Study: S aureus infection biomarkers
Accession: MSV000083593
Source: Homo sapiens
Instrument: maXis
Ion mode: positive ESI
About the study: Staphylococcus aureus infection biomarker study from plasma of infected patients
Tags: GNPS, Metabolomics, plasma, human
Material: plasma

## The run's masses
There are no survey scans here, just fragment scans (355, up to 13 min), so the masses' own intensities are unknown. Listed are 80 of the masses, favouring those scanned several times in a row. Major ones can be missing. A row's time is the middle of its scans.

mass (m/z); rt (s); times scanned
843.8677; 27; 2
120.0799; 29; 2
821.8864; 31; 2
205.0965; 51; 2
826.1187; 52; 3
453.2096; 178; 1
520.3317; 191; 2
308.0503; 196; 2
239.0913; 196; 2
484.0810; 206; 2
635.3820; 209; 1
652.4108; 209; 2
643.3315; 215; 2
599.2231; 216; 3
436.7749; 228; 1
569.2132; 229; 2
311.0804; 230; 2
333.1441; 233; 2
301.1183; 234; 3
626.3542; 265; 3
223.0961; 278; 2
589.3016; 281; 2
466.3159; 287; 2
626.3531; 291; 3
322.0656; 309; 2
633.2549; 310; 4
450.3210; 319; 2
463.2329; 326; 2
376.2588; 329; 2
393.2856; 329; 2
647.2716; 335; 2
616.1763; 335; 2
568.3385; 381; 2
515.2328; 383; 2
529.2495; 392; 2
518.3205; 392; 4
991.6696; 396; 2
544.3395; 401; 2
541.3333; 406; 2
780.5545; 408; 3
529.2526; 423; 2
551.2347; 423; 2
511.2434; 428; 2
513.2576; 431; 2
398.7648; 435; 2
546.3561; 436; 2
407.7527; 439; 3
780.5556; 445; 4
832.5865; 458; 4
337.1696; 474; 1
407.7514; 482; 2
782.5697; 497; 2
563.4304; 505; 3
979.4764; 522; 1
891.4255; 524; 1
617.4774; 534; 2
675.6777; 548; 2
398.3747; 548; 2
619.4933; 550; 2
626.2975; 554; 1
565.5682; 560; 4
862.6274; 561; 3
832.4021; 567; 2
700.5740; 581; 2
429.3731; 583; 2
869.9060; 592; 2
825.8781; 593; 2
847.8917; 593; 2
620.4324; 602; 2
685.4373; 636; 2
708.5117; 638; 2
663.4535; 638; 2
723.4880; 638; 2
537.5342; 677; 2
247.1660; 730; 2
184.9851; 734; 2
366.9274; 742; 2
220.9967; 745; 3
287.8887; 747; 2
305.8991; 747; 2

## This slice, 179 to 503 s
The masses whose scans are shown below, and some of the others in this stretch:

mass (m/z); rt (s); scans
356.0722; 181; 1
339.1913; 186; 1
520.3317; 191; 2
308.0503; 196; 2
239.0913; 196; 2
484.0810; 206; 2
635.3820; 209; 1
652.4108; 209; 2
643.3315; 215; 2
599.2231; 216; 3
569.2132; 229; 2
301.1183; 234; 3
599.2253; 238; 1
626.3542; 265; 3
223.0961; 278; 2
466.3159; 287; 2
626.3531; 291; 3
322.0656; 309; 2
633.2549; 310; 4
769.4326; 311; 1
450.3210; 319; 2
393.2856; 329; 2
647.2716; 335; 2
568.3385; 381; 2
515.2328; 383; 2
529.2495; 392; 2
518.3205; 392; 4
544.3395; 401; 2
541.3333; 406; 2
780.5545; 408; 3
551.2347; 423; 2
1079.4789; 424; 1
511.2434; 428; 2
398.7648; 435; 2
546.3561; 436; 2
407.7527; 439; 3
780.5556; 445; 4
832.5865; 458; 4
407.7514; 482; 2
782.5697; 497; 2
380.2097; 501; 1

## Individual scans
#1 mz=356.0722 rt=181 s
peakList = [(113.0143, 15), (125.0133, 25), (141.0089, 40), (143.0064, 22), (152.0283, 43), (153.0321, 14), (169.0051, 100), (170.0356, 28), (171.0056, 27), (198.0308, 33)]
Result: Ion formula probably C16H19ClNO4S+. Class: Carboxylic acids and derivatives.
Fragment ions:
198.0308 C9H9ClNO2+
170.0356 C8H9ClNO+
169.0051 C8H6ClO2+
152.0283 C5H11ClNS+
141.0089 C7H6ClO+
113.0143 C6H6Cl+

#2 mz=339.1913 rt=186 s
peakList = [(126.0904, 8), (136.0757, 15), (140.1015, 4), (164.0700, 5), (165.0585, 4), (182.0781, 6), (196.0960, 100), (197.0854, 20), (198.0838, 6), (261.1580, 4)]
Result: Ion formula probably C17H27N2O5+. Another ion of the same compound would help confirm this.
Fragment ions:
261.1580 C15H21N2O2+ (loss of C2H6O3)
196.0960 C10H14NO3+
164.0700 C9H10NO2+
136.0757 C8H10NO+
126.0904 C7H12NO+

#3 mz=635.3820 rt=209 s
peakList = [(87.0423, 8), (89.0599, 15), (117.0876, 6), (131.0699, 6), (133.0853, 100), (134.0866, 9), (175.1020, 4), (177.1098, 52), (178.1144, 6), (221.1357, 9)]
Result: [M+H]+ of C28H58O15, probably HO-PEG14-OH, OCCOCCOCCOCCOCCOCCOCCOCCOCCOCCOCCOCCOCCOCCO. A better scan would help confirm this.
Structure candidates for C28H58O15 [M+H]+, most likely first:
HO-PEG14-OH, OCCOCCOCCOCCOCCOCCOCCOCCOCCOCCOCCOCCOCCOCCO, p=0.77
other, p=0.23
Fragment ions:
133.0853 C6H13O3+
131.0699 C6H11O3+
89.0599 C4H9O2+

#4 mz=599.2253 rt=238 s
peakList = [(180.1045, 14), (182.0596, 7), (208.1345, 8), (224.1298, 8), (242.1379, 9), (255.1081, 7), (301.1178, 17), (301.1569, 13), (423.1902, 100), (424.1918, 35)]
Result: Ion formula probably C30H35N2O11+.
Structure candidates for C30H34N2O11 [M+H]+, most likely first:
COc1ccccc1OCCNCC(O)COc1cccc2[nH]c3c(OC4OC(C(=O)O)C(O)C(O)C4O)cccc3c12, p=0.23
COc1ccccc1OCCNCC(O)COc1ccc(OC2OC(C(=O)O)C(O)C(O)C2O)c2[nH]c3ccccc3c12, p=0.11
other, p=0.66
Fragment ions:
423.1902 C24H27N2O5+
301.1569 C22H21O+
301.1178 C16H17N2O4+
255.1081 C9H19O8+
242.1379 C12H20NO4+
182.0596 C12H8NO+

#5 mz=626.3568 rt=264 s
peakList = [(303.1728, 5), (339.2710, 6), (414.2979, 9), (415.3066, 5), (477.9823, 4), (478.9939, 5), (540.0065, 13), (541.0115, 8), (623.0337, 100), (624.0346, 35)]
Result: The ion is C32H52NO11+. Much of the strong signal is not assigned to this ion.

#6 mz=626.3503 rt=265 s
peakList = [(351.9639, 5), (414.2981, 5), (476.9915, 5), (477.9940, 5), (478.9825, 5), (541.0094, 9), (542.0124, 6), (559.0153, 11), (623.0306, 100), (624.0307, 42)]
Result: The ion is C32H52NO11+. A better scan would help confirm this. Much of the strong signal is not assigned to this ion.

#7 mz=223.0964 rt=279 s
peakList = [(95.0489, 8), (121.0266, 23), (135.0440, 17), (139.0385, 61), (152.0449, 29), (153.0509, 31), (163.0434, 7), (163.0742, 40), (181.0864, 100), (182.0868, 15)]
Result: The ion is C12H15O4+.
Fragment ions:
181.0864 C10H13O3+ (loss of C2H2O)
163.0742 C10H11O2+ (loss of C2H4O2)
139.0385 C7H7O3+ (loss of C5H8O)
135.0440 C8H7O2+ (loss of C4H8O2)
95.0489 C6H7O+

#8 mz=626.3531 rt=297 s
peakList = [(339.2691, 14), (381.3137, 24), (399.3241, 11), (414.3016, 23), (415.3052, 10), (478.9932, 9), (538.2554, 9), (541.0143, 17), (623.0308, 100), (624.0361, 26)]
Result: Ion formula probably C32H52NO11+. Much of the strong signal is not assigned to this ion.

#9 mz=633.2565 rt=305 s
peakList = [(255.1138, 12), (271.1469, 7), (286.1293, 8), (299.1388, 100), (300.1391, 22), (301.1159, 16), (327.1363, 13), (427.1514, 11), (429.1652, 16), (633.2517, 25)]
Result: Ion formula probably C33H37N4O9+.
Fragment ions:
633.2517 precursor
301.1159 C16H17N2O4+
299.1388 C17H19N2O3+
286.1293 C13H20NO6+
271.1469 C21H19+
255.1138 C15H15N2O2+

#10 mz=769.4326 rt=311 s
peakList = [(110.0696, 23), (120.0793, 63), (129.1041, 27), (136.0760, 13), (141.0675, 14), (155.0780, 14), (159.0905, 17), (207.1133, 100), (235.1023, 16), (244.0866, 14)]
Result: By mass alone: 136.0760 C8H10NO+.

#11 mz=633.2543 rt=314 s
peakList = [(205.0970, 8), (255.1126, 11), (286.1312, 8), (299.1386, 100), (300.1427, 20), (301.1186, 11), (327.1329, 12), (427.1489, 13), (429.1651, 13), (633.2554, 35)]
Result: Ion formula probably C33H37N4O9+.
Fragment ions:
633.2554 precursor
427.1489 C22H23N2O7+
327.1329 C18H19N2O4+
301.1186 C16H17N2O4+
299.1386 C17H19N2O3+
286.1312 C19H16N3+
255.1126 C15H15N2O2+
205.0970 C11H13N2O2+

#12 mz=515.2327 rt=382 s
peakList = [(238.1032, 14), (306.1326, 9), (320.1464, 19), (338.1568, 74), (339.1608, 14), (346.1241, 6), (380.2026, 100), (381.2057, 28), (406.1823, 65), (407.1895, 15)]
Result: Likely formula C31H31FN2O4 ([M+H]+, ion C31H32FN2O4+).
Structure candidates for C31H31FN2O4 [M+H]+, most likely first:
CC(C)c1c(C(=O)Nc2ccc(O)cc2)c(-c2ccccc2)c(-c2ccc(F)cc2)n1CCCCC(=O)O (in silico), p=0.16
other, p=0.84
Fragment ions:
407.1895 C28H24FN2+
346.1241 C22H17FNO2+
338.1568 C21H21FNO2+
238.1032 C16H13FN+

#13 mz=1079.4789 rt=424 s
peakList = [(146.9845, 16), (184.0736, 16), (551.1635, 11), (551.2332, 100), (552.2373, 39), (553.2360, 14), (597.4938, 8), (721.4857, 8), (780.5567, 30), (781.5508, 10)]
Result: Ion formula probably C64H66F2N4NaO8+. Another ion of the same compound would help confirm this. Much of the strong signal is not assigned to this ion.

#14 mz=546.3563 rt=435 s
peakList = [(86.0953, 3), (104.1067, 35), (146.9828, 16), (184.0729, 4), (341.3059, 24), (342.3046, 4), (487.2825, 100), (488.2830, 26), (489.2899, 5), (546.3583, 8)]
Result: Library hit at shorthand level: LPC 18:0 | C26H54NO7P | [M+Na]+.
Fragment ions:
341.3059 C21H41O3+
146.9828 C4H4O4P+
104.1067 C5H14NO+
86.0953 C5H12N+

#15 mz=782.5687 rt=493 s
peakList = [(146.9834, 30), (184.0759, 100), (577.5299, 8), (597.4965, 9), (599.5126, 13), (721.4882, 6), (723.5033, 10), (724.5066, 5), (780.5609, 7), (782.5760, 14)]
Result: The ion is C42H82NNaO8P+.
Fragment ions:
184.0759 C12H10NO+
146.9834 C4H4O4P+

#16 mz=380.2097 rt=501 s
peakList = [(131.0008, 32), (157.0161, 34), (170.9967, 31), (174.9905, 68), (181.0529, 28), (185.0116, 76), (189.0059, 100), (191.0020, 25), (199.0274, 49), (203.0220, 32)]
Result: Reads as metal adduct ion.

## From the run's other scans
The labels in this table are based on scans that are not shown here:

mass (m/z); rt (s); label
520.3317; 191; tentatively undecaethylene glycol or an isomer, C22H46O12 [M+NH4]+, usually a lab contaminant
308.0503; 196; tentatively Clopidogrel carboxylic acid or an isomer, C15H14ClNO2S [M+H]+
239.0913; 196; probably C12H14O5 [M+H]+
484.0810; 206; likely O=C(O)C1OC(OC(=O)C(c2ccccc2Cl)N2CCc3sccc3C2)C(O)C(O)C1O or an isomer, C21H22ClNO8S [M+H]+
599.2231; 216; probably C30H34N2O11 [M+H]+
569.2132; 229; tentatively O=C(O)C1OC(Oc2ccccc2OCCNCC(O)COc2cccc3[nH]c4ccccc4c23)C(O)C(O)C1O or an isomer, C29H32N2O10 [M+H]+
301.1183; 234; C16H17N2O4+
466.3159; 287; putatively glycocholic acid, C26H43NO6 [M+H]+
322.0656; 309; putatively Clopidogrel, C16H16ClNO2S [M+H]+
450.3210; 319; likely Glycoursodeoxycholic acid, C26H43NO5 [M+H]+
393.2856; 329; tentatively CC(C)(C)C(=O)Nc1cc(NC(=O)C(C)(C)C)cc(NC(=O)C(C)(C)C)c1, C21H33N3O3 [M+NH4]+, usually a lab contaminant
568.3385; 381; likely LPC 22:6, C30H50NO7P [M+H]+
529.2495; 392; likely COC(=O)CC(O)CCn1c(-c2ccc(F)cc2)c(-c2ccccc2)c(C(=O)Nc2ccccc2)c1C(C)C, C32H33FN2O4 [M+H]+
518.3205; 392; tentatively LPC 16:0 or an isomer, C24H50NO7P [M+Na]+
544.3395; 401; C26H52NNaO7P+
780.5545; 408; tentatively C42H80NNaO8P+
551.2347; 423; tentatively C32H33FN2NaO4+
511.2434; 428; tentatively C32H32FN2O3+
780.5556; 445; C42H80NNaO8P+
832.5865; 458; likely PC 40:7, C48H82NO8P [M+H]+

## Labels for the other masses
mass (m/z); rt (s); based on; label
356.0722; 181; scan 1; tentatively C16H19ClNO4S+
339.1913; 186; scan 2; tentatively C17H27N2O5+
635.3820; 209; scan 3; likely HO-PEG14-OH, C28H58O15 [M+H]+, usually a lab contaminant
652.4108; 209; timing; probably [M+NH4]+ of the molecule that gives 635.3820 (likely HO-PEG14-OH), usually a lab contaminant
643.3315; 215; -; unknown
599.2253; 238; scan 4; tentatively C30H35N2O11+
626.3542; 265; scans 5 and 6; probably C32H52NO11+ (the spectrum may be mixed)
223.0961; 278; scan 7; C12H15O4+
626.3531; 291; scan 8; tentatively C32H52NO11+ (the spectrum may be mixed)
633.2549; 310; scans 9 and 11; tentatively C33H37N4O9+
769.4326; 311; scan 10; unknown
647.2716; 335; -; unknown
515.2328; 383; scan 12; probably C31H31FN2O4 [M+H]+
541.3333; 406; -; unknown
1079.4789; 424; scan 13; tentatively C64H66F2N4NaO8+ (the spectrum may be mixed)
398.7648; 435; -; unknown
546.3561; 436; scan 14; putatively LPC 18:0, C26H54NO7P [M+Na]+
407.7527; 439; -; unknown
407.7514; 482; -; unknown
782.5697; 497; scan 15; C42H82NNaO8P+
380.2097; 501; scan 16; probably a metal adduct ion

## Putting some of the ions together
- At 209 s, 2 masses probably come from one molecule, likely HO-PEG14-OH (C28H58O15), usually a lab contaminant: 635.3820 [M+H]+ and 652.4108 [M+NH4]+.